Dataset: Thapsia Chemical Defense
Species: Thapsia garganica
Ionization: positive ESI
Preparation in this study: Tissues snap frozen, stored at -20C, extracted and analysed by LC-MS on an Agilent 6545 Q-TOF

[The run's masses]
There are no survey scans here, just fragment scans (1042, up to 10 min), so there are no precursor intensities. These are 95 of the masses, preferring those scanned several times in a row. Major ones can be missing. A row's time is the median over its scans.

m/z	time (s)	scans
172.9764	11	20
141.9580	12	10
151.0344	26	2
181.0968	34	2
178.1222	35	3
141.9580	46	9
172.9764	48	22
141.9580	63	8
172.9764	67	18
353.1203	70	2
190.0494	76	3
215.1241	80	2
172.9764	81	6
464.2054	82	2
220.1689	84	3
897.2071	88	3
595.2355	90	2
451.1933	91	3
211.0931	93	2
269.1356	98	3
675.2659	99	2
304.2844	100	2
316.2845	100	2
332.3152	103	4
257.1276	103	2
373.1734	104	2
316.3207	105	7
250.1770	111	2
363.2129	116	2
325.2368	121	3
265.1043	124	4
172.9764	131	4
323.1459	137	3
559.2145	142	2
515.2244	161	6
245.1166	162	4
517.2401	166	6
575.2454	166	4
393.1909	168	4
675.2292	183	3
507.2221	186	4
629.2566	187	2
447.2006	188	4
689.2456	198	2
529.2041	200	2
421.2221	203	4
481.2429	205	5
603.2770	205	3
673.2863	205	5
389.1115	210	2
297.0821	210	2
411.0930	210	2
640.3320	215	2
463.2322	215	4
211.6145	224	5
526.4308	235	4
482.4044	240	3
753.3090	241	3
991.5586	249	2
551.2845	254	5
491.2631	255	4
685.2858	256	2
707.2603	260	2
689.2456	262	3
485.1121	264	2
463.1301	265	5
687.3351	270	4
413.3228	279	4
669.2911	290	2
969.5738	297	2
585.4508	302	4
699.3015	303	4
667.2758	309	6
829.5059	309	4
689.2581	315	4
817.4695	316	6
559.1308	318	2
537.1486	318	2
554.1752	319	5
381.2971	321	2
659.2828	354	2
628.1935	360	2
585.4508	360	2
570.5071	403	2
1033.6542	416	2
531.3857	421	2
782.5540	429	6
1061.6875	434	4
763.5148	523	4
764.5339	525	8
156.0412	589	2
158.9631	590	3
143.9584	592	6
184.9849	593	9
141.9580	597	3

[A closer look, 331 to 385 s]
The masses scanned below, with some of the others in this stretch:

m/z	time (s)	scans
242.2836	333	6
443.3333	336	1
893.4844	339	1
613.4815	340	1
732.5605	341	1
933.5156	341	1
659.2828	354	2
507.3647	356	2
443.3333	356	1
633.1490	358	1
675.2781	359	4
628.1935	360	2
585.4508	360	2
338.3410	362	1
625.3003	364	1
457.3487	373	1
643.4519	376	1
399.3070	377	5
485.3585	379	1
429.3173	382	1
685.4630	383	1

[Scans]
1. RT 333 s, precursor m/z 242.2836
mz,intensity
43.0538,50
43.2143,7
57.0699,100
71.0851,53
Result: The ion is C16H36N+. Likely class: Organonitrogen compounds.
Assigned peaks:
- 43.0538 = C3H7+ (C13H29N lost)
- 57.0699 = C4H9+ (C12H27N lost)
- 71.0851 = C5H11+ (C11H25N lost)

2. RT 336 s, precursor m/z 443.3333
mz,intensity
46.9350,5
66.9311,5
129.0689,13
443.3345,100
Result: Best ion formula, uncertain: C23H48NaO6+. This scan alone may not settle the call.
Assigned peaks:
- 129.0689 = C10H9+
- 443.3345 = precursor
Candidates for C23H48O6 [M+Na]+, with the chance of each:
- 2-[2-[2-[2-(2-tridecoxyethoxy)ethoxy]ethoxy]ethoxy]ethanol, CCCCCCCCCCCCCOCCOCCOCCOCCOCCO (0.22)
- CC(C)CCCCCCCCCCOCCOCCOCCOCCOCCO (0.05)
- CC(C)CC(C)CCCC(C)CCOCCOCCOCCOCCOCCO (0.03)
- none of these (0.70)

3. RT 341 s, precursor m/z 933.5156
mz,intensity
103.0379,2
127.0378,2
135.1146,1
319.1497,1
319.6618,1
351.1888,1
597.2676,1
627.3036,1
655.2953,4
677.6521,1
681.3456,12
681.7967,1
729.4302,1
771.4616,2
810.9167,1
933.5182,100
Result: Precursor loses C6H10O5 to 771.4616. Low-mass fragments fit 103.0379 C4H7O3+.

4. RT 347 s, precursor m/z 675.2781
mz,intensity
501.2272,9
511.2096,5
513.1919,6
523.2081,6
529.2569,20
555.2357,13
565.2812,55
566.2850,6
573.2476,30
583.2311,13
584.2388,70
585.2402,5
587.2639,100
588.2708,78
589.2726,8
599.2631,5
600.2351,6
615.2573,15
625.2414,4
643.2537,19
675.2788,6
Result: Precursor loses CH4O to 643.2537, C2H4O2 to 615.2573. Ranked ion formulas (unconfirmed): C31H48O14P+, score 0.54; C36H44NaO11+, score 0.09. Top candidate: [M+H]+ of C31H47O14P. Under C31H48O14P+: fragments: 643.2537 C30H44O13P+, 625.2414 C30H42O12P+, 615.2573 C29H44O12P+, 599.2631 C29H44O11P+, 587.2639 C28H44O11P+, 583.2311 C28H40O11P+, 573.2476 C27H42O11P+, 555.2357 C27H40O10P+, 529.2569 C26H42O9P+, 523.2081 C26H36O9P+, 511.2096 C25H36O9P+, 501.2272 C24H38O9P+.

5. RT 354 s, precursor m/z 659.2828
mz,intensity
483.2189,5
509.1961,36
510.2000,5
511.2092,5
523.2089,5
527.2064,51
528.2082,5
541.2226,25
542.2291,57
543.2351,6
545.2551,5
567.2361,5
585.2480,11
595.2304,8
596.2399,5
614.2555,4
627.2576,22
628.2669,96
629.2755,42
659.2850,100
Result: Ion C37H40N4NaO6+, likely [M+Na]+ of C37H40N4O6; structure open. Likely class: Tetrapyrroles and derivatives.
Assigned peaks:
- 627.2576 = C36H36N4NaO5+ (CH4O lost)
- 628.2669 = C36H37N4NaO5+•
- 629.2755 = C36H38N4NaO5+ (CH2O lost)
- 659.2850 = precursor
Candidates for C37H40N4O6 [M+Na]+, with the chance of each:
- C=CC1=C(C)C2=CC3=NC(=C(CC(=O)OC)C4=NC(=CC5=NC(=CC1=N2)C(C)=C5CC)C(C)=C4C(=O)OC)C(CCC(=O)OC)C3C (0.19)
- C=Cc1c2[nH]c(c1C)C=C1NC(=C3c4[nH]c(c(C)c4C(=O)C3C(=O)OC)C=c3[nH]c(c(C=O)c3CC)=C2)C(CCC(=O)OCC)C1C (0.19)
- none of these (0.62)

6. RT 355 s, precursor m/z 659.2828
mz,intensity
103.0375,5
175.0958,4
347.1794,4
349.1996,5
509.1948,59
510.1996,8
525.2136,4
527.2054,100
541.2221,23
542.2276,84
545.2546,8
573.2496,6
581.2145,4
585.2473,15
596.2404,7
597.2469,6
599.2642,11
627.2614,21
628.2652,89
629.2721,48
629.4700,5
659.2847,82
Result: Ion C37H40N4NaO6+, likely [M+Na]+ of C37H40N4O6; structure open.
Assigned peaks:
- 347.1794 = C27H23+
- 628.2652 = C36H37N4NaO5+•
- 629.2721 = C36H38N4NaO5+ (CH2O lost)
- 659.2847 = precursor
Candidates for C37H40N4O6 [M+Na]+, with the chance of each:
- C=CC1=C(C)C2=CC3=NC(=C(CC(=O)OC)C4=NC(=CC5=NC(=CC1=N2)C(C)=C5CC)C(C)=C4C(=O)OC)C(CCC(=O)OC)C3C (0.19)
- C=Cc1c2[nH]c(c1C)C=C1NC(=C3c4[nH]c(c(C)c4C(=O)C3C(=O)OC)C=c3[nH]c(c(C=O)c3CC)=C2)C(CCC(=O)OCC)C1C (0.19)
- none of these (0.62)

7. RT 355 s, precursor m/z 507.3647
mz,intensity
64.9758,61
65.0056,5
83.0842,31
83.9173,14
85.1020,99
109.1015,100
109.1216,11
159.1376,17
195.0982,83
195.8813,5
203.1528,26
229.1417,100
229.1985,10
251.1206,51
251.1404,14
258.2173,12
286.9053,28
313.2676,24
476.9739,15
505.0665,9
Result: Best ion formula, uncertain: C28H52NaO6+.
Assigned peaks:
- 83.0842 = C6H11+
- 85.1020 = C6H13+
- 109.1015 = C8H13+
- 159.1376 = C9H19O2+
- 195.0982 = C9H16NaO3+

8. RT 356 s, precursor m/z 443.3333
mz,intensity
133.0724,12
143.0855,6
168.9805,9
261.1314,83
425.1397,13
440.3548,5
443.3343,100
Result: Best ion formula, uncertain: C23H48NaO6+.
Assigned peaks:
- 143.0855 = C11H11+
- 261.1314 = C10H22NaO6+ (C13H26 lost)
- 443.3343 = precursor
Candidates for C23H48O6 [M+Na]+, with the chance of each:
- 2-[2-[2-[2-(2-tridecoxyethoxy)ethoxy]ethoxy]ethoxy]ethanol, CCCCCCCCCCCCCOCCOCCOCCOCCOCCO (0.16)
- none of these (0.84)

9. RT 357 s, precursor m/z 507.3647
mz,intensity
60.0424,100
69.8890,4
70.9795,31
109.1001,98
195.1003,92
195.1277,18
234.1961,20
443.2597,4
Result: Best ion formula, uncertain: C28H52NaO6+. This scan alone may not settle the call.
Assigned peaks:
- 109.1001 = C8H13+
- 195.1003 = C11H15O3+

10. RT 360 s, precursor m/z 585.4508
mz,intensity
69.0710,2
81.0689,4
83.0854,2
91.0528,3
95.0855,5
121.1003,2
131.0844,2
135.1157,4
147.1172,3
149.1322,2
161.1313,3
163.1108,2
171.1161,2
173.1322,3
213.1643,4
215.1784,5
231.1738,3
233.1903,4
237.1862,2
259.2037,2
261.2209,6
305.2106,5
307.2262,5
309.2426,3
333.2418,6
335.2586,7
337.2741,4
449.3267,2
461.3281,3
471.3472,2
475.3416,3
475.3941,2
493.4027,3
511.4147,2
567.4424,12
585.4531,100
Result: Best ion formula, uncertain: C37H61O5+.
Assigned peaks:
- 81.0689 = C6H9+
- 83.0854 = C6H11+
- 95.0855 = C7H11+
- 121.1003 = C9H13+
- 131.0844 = C10H11+
- 135.1157 = C10H15+
- 147.1172 = C11H15+
- 149.1322 = C11H17+
- 161.1313 = C12H17+
- 163.1108 = C11H15O+
- 171.1161 = C13H15+
- 173.1322 = C13H17+
- 213.1643 = C16H21+
- 215.1784 = C16H23+
- 231.1738 = C16H23O+
- 233.1903 = C16H25O+
- 259.2037 = C18H27O+
- 261.2209 = C18H29O+
- 305.2106 = C19H29O3+
- 307.2262 = C19H31O3+
- 309.2426 = C19H33O3+
- 333.2418 = C21H33O3+
- 335.2586 = C21H35O3+
- 337.2741 = C21H37O3+
- 449.3267 = C27H45O5+ (C10H16 lost)
- 461.3281 = C28H45O5+ (C9H16 lost)
- 471.3472 = C30H47O4+ (C7H14O lost)
- 475.3416 = C29H47O5+ (C8H14 lost)
- 475.3941 = C34H51O+
- 493.4027 = C34H53O2+ (C3H8O3 lost)
- 511.4147 = C34H55O3+ (C3H6O2 lost)
- 567.4424 = C37H59O4+ (H2O lost)
- 585.4531 = precursor

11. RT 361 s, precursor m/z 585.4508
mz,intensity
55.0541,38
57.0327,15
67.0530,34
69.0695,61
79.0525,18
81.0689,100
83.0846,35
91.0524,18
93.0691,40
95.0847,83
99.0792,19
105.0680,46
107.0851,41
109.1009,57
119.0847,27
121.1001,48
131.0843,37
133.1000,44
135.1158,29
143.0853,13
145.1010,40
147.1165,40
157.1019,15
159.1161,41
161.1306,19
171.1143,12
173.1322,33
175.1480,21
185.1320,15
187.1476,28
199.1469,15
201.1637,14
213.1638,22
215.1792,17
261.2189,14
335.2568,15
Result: The ion is C37H61O5+. This scan alone may not settle the call.
Assigned peaks:
- 55.0541 = C4H7+
- 57.0327 = C3H5O+
- 67.0530 = C5H7+
- 69.0695 = C5H9+
- 81.0689 = C6H9+
- 83.0846 = C6H11+
- 93.0691 = C7H9+
- 95.0847 = C7H11+
- 99.0792 = C6H11O+
- 107.0851 = C8H11+
- 109.1009 = C8H13+
- 119.0847 = C9H11+
- 121.1001 = C9H13+
- 131.0843 = C10H11+
- 133.1000 = C10H13+
- 135.1158 = C10H15+
- 143.0853 = C11H11+
- 145.1010 = C11H13+
- 147.1165 = C11H15+
- 157.1019 = C12H13+
- 159.1161 = C12H15+
- 173.1322 = C13H17+
- 175.1480 = C13H19+
- 185.1320 = C14H17+
- 187.1476 = C14H19+
- 199.1469 = C15H19+
- 201.1637 = C15H21+
- 213.1638 = C16H21+
- 215.1792 = C16H23+
- 261.2189 = C18H29O+
- 335.2568 = C21H35O3+

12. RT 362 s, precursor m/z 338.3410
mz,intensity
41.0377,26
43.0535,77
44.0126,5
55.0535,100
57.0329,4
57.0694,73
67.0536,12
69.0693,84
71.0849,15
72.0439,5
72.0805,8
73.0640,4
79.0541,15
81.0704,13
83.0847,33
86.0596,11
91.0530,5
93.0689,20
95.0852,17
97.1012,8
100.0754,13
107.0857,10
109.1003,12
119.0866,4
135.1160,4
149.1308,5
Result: Tentatively the lipid FA 22:1 amide (C22H43NO, [M+H]+).
Assigned peaks:
- 41.0377 = C3H5+
- 43.0535 = C3H7+
- 44.0126 = CH2NO+
- 55.0535 = C4H7+
- 57.0329 = C3H5O+
- 57.0694 = C4H9+
- 67.0536 = C5H7+
- 69.0693 = C5H9+
- 71.0849 = C5H11+
- 72.0439 = C3H6NO+
- 72.0805 = C4H10N+
- 73.0640 = C4H9O+
- 79.0541 = C6H7+
- 81.0704 = C6H9+
- 83.0847 = C6H11+
- 86.0596 = C4H8NO+
- 91.0530 = C7H7+
- 93.0689 = C7H9+
- 95.0852 = C7H11+
- 97.1012 = C7H13+
- 100.0754 = C5H10NO+
- 107.0857 = C8H11+
- 109.1003 = C8H13+
- 135.1160 = C10H15+

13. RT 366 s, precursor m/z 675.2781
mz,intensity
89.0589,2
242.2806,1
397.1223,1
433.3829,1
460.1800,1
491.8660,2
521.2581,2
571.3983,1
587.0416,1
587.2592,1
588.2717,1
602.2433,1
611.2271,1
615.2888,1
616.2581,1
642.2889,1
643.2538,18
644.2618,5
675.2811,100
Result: Ion C37H40N4NaO7+, likely [M+Na]+ of C37H40N4O7; structure open. This scan alone may not settle the call.
Assigned peaks:
- 587.2592 = C34H36N4NaO4+ (C3H4O3 lost)
- 643.2538 = C36H36N4NaO6+ (CH4O lost)
- 644.2618 = C36H37N4NaO6+•
- 675.2811 = precursor
Candidates for C37H40N4O7 [M+Na]+, with the chance of each:
- C=Cc1c(C)c2cc3nc(c4c5nc(cc6[nH]c(cc1[nH]2)c(C)c6CC)C(C)=C5C(=O)OC4(OC)C(=O)OC)C(CCC(=O)OC)C3C (0.13)
- C=Cc1c(C)c2cc3nc(c(C(=O)C(=O)OC)c4nc(cc5[nH]c(cc1[nH]2)c(C)c5CC)C(C)=C4C(=O)OC)C(CCC(=O)OC)C3C (in silico) (0.03)
- none of these (0.84)

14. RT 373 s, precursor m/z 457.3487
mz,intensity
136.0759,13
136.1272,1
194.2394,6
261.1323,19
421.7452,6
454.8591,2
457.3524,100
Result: Best ion formula, uncertain: C24H50NaO6+. This scan alone may not settle the call.

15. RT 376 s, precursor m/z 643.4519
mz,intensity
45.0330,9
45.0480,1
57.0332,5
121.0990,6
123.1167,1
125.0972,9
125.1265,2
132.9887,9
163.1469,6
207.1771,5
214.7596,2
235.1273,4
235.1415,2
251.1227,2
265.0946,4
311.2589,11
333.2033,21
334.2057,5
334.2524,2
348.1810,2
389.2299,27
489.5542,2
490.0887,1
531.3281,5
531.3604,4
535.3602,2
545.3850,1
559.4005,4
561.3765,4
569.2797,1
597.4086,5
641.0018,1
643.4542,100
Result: Precursor loses C2H6O to 597.4086. Low-mass fragments fit 57.0332 C3H5O+, 45.0330 C2H5O+. Ranked ion formulas (unconfirmed): C34H63N2O9+, score 0.09.

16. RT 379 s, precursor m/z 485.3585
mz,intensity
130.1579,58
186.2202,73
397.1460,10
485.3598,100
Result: Best ion formula, uncertain: C29H50NaO4+. This ion alone may not settle the call. Much of the strong signal is not assigned to this ion.

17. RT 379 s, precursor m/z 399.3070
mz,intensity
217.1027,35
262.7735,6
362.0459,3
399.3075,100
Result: Best ion formula, uncertain: C21H44NaO5+.
Assigned peaks:
- 217.1027 = C8H18NaO5+ (C13H26 lost)
- 399.3075 = precursor
Candidates for C21H44O5 [M+Na]+, with the chance of each:
- 2-[2-[2-(2-tridecoxyethoxy)ethoxy]ethoxy]ethanol, CCCCCCCCCCCCCOCCOCCOCCOCCO (0.48)
- none of these (0.52)

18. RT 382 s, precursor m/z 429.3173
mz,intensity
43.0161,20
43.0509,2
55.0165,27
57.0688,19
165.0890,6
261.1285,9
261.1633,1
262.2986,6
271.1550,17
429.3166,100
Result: Best ion formula, uncertain: C22H46NaO6+. This scan alone may not settle the call.
Assigned peaks:
- 55.0165 = CH4NaO+
- 57.0688 = C4H9+
- 261.1285 = C10H22NaO6+ (C12H24 lost)
- 429.3166 = precursor

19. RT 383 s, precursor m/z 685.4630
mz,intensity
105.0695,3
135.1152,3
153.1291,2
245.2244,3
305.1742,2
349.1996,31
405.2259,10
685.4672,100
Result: Low-mass fragments fit 105.0695 C8H9+. Ranked ion formulas (unconfirmed): C39H66NaO8+, score 0.16.

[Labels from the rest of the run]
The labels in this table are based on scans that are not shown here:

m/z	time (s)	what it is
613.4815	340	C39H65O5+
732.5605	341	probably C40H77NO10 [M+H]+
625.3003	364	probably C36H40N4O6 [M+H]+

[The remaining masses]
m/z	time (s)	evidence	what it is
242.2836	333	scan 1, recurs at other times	C16H36N+ (perhaps background, or a peak's tail)
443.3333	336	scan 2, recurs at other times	tentatively C23H48NaO6+ (perhaps background, or a peak's tail)
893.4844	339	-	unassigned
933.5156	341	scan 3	unassigned
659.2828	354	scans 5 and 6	probably C37H40N4O6 [M+Na]+
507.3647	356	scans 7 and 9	tentatively C28H52NaO6+
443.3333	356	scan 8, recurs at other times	tentatively C23H48NaO6+ (perhaps background, or a peak's tail)
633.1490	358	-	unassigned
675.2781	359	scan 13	probably C37H40N4O7 [M+Na]+
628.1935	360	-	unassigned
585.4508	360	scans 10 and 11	tentatively C37H61O5+
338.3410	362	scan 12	tentatively FA 22:1 amide, C22H43NO [M+H]+, usually a lab contaminant
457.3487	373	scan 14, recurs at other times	tentatively C24H50NaO6+ (perhaps background, or a peak's tail)
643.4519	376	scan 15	unassigned
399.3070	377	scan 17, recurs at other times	tentatively C21H44NaO5+ (perhaps background, or a peak's tail)
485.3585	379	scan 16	tentatively C29H50NaO4+ (the spectrum may be mixed)
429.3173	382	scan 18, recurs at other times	tentatively C22H46NaO6+ (perhaps background, or a peak's tail)
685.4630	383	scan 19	unassigned